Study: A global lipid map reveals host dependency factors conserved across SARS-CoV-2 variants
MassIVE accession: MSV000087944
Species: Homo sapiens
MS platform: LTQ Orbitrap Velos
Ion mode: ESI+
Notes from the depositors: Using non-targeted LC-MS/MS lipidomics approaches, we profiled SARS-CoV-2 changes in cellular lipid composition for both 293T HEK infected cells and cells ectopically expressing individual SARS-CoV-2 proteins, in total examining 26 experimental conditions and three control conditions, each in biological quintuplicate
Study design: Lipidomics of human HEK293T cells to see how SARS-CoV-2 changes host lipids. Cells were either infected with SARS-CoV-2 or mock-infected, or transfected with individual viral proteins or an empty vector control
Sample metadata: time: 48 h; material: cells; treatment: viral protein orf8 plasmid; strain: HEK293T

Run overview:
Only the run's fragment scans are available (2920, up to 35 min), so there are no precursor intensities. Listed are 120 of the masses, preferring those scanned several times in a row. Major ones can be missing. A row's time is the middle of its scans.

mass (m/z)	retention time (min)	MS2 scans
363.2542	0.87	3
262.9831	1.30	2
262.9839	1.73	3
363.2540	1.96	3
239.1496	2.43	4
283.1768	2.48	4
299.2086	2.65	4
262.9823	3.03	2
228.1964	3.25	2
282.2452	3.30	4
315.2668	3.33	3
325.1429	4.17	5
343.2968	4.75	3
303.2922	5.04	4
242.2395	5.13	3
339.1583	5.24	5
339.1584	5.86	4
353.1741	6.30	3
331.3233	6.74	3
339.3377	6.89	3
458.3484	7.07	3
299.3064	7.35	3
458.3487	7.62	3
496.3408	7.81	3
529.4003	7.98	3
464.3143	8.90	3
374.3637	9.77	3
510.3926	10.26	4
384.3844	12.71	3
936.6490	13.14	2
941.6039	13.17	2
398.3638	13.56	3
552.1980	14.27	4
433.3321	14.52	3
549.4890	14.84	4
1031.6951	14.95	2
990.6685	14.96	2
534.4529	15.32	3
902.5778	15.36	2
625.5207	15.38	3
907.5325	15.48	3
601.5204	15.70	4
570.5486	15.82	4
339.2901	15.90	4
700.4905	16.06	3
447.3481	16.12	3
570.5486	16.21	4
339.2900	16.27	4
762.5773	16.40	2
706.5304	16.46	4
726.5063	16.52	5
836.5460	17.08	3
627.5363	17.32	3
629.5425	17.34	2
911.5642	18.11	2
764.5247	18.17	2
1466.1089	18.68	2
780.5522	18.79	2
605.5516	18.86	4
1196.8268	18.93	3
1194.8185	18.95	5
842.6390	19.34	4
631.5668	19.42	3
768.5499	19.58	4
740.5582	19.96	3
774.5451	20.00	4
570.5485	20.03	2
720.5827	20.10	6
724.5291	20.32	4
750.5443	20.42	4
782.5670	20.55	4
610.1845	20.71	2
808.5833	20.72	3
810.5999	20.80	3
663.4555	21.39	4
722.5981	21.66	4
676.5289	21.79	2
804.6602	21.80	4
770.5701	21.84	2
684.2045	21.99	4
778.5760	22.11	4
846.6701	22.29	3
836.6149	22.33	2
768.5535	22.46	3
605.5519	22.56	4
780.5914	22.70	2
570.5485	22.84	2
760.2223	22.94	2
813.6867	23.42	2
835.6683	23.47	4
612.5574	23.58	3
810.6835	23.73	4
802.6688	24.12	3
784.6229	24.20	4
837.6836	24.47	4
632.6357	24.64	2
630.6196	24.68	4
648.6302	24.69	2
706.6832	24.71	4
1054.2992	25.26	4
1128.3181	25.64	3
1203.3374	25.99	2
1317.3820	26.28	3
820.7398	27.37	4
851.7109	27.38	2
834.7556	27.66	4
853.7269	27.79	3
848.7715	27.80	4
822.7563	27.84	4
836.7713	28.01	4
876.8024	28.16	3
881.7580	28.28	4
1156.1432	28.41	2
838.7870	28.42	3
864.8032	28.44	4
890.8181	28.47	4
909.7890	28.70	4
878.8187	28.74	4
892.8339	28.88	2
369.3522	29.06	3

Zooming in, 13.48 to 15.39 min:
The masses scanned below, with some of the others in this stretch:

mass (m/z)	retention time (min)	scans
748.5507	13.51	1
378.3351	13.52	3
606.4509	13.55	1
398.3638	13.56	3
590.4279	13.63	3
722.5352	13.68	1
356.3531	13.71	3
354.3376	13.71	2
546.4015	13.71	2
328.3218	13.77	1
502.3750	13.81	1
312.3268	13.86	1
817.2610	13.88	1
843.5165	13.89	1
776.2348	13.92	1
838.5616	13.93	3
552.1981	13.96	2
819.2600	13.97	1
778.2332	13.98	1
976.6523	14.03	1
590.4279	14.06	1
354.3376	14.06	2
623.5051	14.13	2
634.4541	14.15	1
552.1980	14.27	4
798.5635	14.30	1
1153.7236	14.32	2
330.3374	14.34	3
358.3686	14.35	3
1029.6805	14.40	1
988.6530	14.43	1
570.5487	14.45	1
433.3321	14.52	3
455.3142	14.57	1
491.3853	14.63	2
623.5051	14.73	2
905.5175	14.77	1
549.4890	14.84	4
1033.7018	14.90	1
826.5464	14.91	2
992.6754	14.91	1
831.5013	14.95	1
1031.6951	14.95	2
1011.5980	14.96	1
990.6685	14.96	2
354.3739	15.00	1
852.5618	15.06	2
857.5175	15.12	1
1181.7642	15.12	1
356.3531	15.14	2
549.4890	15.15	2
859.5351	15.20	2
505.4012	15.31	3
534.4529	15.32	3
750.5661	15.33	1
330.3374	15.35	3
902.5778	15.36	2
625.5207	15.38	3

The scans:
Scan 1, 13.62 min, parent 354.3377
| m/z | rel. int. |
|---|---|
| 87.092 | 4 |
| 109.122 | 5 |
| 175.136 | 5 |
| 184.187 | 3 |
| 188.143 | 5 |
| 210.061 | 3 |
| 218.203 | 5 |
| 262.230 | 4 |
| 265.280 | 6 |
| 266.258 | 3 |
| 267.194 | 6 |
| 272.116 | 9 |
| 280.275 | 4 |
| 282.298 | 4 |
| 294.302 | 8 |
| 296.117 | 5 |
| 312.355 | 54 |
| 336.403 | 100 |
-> Tentative composition C22H44NO2+. This scan alone may not settle the call. Much of the strong signal is not assigned to this ion.

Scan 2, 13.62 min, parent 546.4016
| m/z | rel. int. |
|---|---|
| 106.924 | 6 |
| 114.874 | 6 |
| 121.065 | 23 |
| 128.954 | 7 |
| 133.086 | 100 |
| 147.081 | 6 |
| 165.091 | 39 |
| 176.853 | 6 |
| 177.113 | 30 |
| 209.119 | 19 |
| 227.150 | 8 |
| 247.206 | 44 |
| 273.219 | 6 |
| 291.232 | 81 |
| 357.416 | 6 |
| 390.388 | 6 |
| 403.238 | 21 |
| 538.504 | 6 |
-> Tentatively CCCCCCCCCc1ccc(OCCOCCOCCOCCOCCOCCOCCO)cc1 or a related isomer (C29H52O8, [M+NH4]+). Estimated probability 0.51.
Peak formulas, by exact mass: 291.232: C19H31O2+; 247.206: C17H27O+; 209.119: C15H15N+•; 165.091: C10H13O2+; 147.081: C10H11O+; 121.065: C8H9O+
Possible structures for C29H52O8 [M+NH4]+ (probability): 0.21 CCCCCCCCCc1ccc(OCCOCCOCCOCCOCCOCCOCCO)cc1; 0.17 CCCCCCC(C)(C)c1ccc(OCCOCCOCCOCCOCCOCCOCCO)cc1; 0.62 not listed

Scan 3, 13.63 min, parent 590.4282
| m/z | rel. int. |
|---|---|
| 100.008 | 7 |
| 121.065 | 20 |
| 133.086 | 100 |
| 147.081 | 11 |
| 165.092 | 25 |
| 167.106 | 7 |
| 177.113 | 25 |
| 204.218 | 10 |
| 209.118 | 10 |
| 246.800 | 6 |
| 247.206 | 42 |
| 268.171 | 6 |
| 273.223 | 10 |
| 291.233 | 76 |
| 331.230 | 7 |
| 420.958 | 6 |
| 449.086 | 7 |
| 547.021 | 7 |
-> Tentatively CCCCCCCCCc1ccc(OCCOCCOCCOCCOCCOCCOCCOCCO)cc1 or a related isomer (C31H56O9, [M+NH4]+). Estimated probability 0.52.
Peak formulas, by exact mass: 291.233: C19H31O2+; 273.223: C19H29O+; 268.171: C18H22NO+; 247.206: C17H27O+; 209.118: C12H17O3+; 165.092: C10H13O2+; 147.081: C10H11O+; 121.065: C8H9O+
Possible structures for C31H56O9 [M+NH4]+ (probability): 0.33 CCCCCCCCCc1ccc(OCCOCCOCCOCCOCCOCCOCCOCCO)cc1; 0.04 CCC(C)CCC(CC)c1ccc(OCCOCCOCCOCCOCCOCCOCCOCCO)cc1; 0.04 CCCCCCC(C)(C)c1ccc(OCCOCCOCCOCCOCCOCCOCCOCCO)cc1; 0.03 CCCCC(CCCC)c1ccc(OCCOCCOCCOCCOCCOCCOCCOCCO)cc1; 0.56 not listed

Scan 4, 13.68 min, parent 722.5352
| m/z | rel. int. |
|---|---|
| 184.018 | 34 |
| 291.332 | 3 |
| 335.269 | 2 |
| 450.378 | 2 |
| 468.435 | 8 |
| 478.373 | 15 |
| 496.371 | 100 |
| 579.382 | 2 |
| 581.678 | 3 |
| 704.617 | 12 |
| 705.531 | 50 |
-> Tentative composition C38H77NO9P+. This scan alone may not settle the call.

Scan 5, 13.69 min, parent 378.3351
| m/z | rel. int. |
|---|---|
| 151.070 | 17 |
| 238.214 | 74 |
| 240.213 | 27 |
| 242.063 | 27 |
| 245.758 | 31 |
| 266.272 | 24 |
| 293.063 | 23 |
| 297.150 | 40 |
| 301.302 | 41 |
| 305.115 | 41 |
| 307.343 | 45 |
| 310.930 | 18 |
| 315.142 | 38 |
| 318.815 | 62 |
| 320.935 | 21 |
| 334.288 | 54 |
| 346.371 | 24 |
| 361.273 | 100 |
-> Tentative composition C22H45NNaO2+. This ion alone may not settle the call. Much of the strong signal is not assigned to this ion.

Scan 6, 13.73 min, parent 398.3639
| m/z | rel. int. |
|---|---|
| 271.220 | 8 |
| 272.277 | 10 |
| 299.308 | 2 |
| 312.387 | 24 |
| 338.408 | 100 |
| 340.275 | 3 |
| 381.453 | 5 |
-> Ion formula C24H48NO3+; adduct and structure open. This scan alone may not settle the call. Much of the strong signal is not assigned to this ion.

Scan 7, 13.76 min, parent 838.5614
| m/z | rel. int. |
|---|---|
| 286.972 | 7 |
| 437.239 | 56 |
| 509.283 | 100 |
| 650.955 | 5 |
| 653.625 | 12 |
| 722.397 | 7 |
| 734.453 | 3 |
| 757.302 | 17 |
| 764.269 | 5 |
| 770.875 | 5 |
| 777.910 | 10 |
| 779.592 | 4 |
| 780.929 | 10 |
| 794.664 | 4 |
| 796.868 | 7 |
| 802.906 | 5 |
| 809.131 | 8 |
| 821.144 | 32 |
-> Tentative composition C46H81NO10P+.

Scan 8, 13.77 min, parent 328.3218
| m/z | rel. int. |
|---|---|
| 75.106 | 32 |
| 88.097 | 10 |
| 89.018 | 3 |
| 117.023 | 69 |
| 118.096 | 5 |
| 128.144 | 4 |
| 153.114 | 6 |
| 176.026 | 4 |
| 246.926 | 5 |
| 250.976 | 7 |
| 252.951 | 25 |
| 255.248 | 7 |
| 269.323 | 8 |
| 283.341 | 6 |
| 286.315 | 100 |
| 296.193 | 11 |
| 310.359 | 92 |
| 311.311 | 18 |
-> Tentative composition C20H42NO2+. Much of the strong signal is not assigned to this ion.

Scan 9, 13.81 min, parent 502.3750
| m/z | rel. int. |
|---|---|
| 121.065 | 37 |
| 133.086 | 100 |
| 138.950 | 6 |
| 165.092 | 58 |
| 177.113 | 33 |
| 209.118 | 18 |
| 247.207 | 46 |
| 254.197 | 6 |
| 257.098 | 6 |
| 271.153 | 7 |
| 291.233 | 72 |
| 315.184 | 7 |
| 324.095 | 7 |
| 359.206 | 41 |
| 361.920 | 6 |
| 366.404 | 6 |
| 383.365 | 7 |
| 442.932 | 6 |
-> Tentatively CCCCCCCCCc1ccc(OCCOCCOCCOCCOCCOCCO)cc1 or a related isomer (C27H48O7, [M+NH4]+). Estimated probability 0.51.
Peak formulas, by exact mass: 359.206: C18H31O7+; 247.207: C17H27O+; 209.118: C12H17O3+; 165.092: C10H13O2+; 121.065: C8H9O+
Possible structures for C27H48O7 [M+NH4]+ (probability): 0.37 CCCCCCCCCc1ccc(OCCOCCOCCOCCOCCOCCO)cc1; 0.29 CCCCCCC(C)(C)c1ccc(OCCOCCOCCOCCOCCOCCO)cc1; 0.04 CCC(C)CCC(CC)c1ccc(OCCOCCOCCOCCOCCOCCO)cc1; 0.30 not listed

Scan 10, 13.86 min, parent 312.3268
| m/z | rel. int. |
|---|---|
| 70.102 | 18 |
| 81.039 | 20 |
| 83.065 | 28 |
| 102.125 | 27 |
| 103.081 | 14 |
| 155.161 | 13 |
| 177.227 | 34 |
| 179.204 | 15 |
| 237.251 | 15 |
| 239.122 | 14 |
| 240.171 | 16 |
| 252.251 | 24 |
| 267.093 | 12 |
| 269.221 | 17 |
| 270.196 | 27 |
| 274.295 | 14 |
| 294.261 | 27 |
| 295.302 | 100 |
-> Tentative composition C20H42NO+. Much of the strong signal is not assigned to this ion.

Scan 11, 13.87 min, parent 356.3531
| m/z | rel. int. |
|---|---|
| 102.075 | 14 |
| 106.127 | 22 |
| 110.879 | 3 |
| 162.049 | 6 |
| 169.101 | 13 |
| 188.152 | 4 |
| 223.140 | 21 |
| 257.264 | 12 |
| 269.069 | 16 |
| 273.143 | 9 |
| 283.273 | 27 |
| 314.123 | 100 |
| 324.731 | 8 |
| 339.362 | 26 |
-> Tentative composition C22H46NO2+. Much of the strong signal is not assigned to this ion.

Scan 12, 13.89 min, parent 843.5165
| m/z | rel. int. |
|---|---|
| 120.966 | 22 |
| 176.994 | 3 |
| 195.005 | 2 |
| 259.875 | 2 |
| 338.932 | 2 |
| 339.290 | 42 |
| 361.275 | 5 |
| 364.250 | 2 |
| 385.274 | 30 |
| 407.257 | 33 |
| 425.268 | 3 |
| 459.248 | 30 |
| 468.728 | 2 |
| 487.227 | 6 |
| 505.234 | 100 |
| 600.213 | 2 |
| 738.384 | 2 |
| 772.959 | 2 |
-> Tentative composition C46H77NaO10P+.
Peak formulas, by exact mass: 505.234: C25H39NaO7P+; 487.227: C27H36O6P+; 459.248: C21H41NaO7P+; 385.274: C25H37O3+; 361.275: C23H37O3+; 339.290: C21H39O3+

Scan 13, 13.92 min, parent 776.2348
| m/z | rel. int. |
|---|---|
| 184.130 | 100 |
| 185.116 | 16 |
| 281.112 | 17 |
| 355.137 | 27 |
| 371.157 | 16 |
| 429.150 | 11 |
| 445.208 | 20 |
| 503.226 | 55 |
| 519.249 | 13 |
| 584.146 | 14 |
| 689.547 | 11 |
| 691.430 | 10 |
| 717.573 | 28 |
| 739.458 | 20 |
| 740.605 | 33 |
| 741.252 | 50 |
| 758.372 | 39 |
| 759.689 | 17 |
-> Reads as siloxane background ion. This scan alone may not settle the call. Estimated probability 0.93.

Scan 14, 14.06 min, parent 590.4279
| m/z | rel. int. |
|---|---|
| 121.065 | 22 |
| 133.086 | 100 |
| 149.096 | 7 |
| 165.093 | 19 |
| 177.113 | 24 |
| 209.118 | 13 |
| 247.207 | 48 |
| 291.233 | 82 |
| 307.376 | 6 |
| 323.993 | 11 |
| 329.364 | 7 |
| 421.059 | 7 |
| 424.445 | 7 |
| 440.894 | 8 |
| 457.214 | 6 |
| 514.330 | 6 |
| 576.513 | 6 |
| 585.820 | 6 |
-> Tentatively CCCCCCCCCc1ccc(OCCOCCOCCOCCOCCOCCOCCOCCO)cc1 or a related isomer (C31H56O9, [M+NH4]+). Estimated probability 0.52.
Peak formulas, by exact mass: 291.233: C19H31O2+; 247.207: C17H27O+; 209.118: C12H17O3+; 149.096: C10H13O+; 121.065: C8H9O+
Possible structures for C31H56O9 [M+NH4]+ (probability): 0.32 CCCCCCCCCc1ccc(OCCOCCOCCOCCOCCOCCOCCOCCO)cc1; 0.04 CCC(C)CCC(CC)c1ccc(OCCOCCOCCOCCOCCOCCOCCOCCO)cc1; 0.04 CCCCCCC(C)(C)c1ccc(OCCOCCOCCOCCOCCOCCOCCOCCO)cc1; 0.03 CCCCC(CCCC)c1ccc(OCCOCCOCCOCCOCCOCCOCCOCCO)cc1; 0.57 not listed

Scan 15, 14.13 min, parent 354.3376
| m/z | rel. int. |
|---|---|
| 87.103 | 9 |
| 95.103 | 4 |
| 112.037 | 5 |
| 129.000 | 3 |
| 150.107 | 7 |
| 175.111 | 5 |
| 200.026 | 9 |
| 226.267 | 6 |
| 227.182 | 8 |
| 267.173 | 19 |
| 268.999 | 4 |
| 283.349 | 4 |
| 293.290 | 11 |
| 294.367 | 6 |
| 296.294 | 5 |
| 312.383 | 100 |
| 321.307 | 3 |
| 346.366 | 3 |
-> Tentative composition C22H44NO2+. This scan alone may not settle the call. Much of the strong signal is not assigned to this ion.

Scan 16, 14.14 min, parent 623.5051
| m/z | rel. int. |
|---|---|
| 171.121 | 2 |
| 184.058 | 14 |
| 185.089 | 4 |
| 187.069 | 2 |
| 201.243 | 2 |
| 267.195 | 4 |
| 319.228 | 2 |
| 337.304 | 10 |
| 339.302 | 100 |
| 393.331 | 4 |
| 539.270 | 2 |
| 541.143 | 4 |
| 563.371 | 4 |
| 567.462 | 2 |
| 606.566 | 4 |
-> Tentative composition C41H67O4+. This scan alone may not settle the call.

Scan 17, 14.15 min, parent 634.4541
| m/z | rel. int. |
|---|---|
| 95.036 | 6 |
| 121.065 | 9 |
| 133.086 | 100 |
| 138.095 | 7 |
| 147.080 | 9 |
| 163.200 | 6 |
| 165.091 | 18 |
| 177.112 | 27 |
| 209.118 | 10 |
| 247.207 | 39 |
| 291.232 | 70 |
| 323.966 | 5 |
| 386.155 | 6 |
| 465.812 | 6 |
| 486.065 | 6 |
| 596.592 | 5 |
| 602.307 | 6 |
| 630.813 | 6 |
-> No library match. Formula: undetermined. Fragments with one fitting formula: 133.086 C6H13O3+, 121.065 C8H9O+, 95.036 C3H3N4+. Possible markers: 133.086 (polyethylene glycol unit).

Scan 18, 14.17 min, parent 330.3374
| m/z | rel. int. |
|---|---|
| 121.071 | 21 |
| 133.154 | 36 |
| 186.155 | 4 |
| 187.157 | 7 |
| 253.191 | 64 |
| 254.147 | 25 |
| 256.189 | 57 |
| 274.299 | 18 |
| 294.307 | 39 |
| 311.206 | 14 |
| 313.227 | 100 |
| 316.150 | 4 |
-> Ion formula C20H44NO2+; adduct and structure open. Much of the strong signal is not assigned to this ion.

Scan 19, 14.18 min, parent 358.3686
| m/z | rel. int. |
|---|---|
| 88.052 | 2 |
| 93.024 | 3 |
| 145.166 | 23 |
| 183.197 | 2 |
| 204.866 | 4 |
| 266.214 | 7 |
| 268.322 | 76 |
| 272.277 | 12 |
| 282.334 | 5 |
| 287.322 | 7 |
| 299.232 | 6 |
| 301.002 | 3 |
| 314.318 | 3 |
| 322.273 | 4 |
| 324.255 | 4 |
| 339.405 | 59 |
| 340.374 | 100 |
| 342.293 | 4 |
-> Ion formula C22H48NO2+; adduct and structure open. This scan alone may not settle the call. Much of the strong signal is not assigned to this ion.

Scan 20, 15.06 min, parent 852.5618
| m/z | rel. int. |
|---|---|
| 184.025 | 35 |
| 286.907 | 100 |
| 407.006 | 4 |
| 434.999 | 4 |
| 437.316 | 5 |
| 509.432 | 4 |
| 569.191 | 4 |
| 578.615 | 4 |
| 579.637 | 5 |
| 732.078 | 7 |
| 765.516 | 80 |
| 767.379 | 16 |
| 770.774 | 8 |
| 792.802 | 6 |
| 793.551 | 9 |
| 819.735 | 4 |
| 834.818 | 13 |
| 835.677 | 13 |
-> Tentative composition C48H79NNaO10+. This ion alone may not settle the call.

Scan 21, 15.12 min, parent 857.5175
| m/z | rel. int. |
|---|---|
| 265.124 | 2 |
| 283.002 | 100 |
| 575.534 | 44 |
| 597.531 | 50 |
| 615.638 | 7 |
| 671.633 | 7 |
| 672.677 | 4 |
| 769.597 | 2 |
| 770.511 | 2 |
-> Likely formula C43H79O13P ([M+Na]+, ion C43H79NaO13P+). This scan alone may not settle the call. Estimated probability 0.79.

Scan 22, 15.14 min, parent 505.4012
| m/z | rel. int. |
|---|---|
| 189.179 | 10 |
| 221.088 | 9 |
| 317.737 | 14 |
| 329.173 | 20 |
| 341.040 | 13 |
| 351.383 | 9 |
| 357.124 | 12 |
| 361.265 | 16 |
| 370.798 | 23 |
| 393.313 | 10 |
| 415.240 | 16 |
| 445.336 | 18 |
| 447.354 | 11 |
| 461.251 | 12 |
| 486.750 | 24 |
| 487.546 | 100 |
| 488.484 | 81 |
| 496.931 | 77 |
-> Tentative composition C30H53N2O4+. This scan alone may not settle the call. Much of the strong signal is not assigned to this ion.

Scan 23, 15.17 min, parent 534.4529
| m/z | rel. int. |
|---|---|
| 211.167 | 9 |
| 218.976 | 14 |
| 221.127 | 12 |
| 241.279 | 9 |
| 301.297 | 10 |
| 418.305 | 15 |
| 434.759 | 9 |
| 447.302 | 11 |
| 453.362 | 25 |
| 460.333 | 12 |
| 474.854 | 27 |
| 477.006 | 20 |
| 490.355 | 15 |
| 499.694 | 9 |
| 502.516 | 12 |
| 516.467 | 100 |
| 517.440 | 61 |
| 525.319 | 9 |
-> Tentative composition C33H60NO4+. Much of the strong signal is not assigned to this ion.

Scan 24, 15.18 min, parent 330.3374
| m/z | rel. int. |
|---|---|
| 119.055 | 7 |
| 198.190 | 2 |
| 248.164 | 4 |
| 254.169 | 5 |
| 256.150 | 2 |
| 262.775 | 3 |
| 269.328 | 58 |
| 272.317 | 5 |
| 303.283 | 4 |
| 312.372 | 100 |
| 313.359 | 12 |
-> Tentative composition C20H44NO2+. Much of the strong signal is not assigned to this ion.

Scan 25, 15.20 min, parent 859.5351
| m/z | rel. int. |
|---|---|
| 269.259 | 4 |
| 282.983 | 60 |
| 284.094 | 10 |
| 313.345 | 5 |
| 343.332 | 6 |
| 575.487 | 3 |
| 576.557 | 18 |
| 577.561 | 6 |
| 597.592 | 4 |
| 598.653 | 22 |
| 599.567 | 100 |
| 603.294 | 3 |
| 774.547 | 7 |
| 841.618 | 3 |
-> Tentative composition C50H76NaO10+. This scan alone may not settle the call. Much of the strong signal is not assigned to this ion.

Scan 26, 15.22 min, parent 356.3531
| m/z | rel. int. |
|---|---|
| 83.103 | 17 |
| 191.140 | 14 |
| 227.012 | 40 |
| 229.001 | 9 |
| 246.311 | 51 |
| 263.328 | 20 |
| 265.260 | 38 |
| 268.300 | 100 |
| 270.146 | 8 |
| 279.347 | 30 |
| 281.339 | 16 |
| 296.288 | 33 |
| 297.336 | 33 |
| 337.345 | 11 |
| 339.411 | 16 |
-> Ion formula C22H46NO2+; adduct and structure open. Much of the strong signal is not assigned to this ion.

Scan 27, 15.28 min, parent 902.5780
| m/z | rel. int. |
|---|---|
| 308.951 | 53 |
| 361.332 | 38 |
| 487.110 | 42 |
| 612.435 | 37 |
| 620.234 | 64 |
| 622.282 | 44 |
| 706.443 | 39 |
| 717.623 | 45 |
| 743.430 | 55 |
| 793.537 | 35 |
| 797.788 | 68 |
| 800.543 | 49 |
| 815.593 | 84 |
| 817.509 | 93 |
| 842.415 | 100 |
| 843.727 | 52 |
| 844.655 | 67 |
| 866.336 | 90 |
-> Tentative composition C47H85NO13P+. This scan alone may not settle the call.

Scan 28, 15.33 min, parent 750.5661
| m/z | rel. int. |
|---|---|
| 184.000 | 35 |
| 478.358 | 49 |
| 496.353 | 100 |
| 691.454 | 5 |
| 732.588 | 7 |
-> Tentative composition C40H81NO9P+. This scan alone may not settle the call. Estimated probability 0.83.
Peak formulas, by exact mass: 184.000: C3H7NO6P+

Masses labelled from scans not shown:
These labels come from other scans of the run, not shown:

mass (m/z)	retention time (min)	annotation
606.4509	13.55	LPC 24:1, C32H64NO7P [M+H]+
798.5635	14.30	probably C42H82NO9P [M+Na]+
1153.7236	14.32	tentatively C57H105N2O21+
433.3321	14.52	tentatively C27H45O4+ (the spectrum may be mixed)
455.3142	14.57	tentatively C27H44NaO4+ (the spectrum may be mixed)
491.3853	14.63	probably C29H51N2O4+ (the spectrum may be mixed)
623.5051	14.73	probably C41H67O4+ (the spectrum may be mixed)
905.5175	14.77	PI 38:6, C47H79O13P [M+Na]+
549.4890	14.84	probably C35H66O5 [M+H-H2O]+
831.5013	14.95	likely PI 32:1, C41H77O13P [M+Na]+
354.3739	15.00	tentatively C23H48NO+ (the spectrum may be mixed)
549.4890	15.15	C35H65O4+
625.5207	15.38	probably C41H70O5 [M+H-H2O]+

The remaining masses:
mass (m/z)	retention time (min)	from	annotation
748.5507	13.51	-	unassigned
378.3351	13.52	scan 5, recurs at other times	tentatively C22H45NNaO2+ (the spectrum may be mixed) (perhaps background, or a peak's tail)
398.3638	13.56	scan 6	probably C24H48NO3+ (the spectrum may be mixed)
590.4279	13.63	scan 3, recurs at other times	tentatively CCCCCCCCCc1ccc(OCCOCCOCCOCCOCCOCCOCCOCCO)cc1 or an isomer, C31H56O9 [M+NH4]+, usually a lab contaminant (perhaps background, or a peak's tail)
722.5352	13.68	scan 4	tentatively C38H77NO9P+
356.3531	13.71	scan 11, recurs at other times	tentatively C22H46NO2+ (the spectrum may be mixed) (perhaps background, or a peak's tail)
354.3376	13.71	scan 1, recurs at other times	tentatively C22H44NO2+ (the spectrum may be mixed) (perhaps background, or a peak's tail)
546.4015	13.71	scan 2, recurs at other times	tentatively CCCCCCCCCc1ccc(OCCOCCOCCOCCOCCOCCOCCO)cc1 or an isomer, C29H52O8 [M+NH4]+, usually a lab contaminant (perhaps background, or a peak's tail)
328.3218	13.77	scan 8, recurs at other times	tentatively C20H42NO2+ (the spectrum may be mixed) (perhaps background, or a peak's tail)
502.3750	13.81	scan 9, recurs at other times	tentatively CCCCCCCCCc1ccc(OCCOCCOCCOCCOCCOCCO)cc1 or an isomer, C27H48O7 [M+NH4]+, usually a lab contaminant (perhaps background, or a peak's tail)
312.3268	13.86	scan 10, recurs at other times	tentatively C20H42NO+ (the spectrum may be mixed) (perhaps background, or a peak's tail)
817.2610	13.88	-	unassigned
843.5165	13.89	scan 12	tentatively C46H77NaO10P+
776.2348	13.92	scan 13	probably a siloxane background ion
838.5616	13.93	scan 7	tentatively C46H81NO10P+
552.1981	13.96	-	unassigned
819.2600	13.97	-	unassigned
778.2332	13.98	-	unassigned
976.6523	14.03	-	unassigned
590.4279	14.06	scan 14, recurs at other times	tentatively CCCCCCCCCc1ccc(OCCOCCOCCOCCOCCOCCOCCOCCO)cc1 or an isomer, C31H56O9 [M+NH4]+, usually a lab contaminant (perhaps background, or a peak's tail)
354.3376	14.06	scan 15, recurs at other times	tentatively C22H44NO2+ (the spectrum may be mixed) (perhaps background, or a peak's tail)
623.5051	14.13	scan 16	tentatively C41H67O4+
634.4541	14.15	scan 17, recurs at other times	unassigned (perhaps background, or a peak's tail)
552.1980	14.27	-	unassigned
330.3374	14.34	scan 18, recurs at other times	probably C20H44NO2+ (the spectrum may be mixed) (perhaps background, or a peak's tail)
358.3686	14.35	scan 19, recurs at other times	probably C22H48NO2+ (the spectrum may be mixed) (perhaps background, or a peak's tail)
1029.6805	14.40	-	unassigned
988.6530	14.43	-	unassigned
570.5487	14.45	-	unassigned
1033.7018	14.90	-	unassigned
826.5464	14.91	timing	probably [M+NH4]+ of the molecule that gives 831.5013 (likely PI 32:1)
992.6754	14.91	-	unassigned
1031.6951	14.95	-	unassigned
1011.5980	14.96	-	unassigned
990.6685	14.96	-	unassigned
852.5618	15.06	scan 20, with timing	tentatively C48H79NNaO10+, though it may just be [M+NH4]+ of the molecule that gives 857.5175 (C43H79O13P)
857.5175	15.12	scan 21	probably C43H79O13P [M+Na]+
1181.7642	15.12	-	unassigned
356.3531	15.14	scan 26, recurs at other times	probably C22H46NO2+ (the spectrum may be mixed) (perhaps background, or a peak's tail)
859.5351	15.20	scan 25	tentatively C50H76NaO10+ (the spectrum may be mixed)
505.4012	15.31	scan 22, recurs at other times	tentatively C30H53N2O4+ (the spectrum may be mixed) (perhaps background, or a peak's tail)
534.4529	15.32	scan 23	tentatively C33H60NO4+ (the spectrum may be mixed)
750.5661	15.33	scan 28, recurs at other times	tentatively C40H81NO9P+ (perhaps background, or a peak's tail)
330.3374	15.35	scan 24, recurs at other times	tentatively C20H44NO2+ (the spectrum may be mixed) (perhaps background, or a peak's tail)
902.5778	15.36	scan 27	tentatively C47H85NO13P+

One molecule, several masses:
- At 14.95 min, 2 masses probably come from one molecule, likely PI 32:1 (C41H77O13P): 831.5013 [M+Na]+ and 826.5464 [M+NH4]+.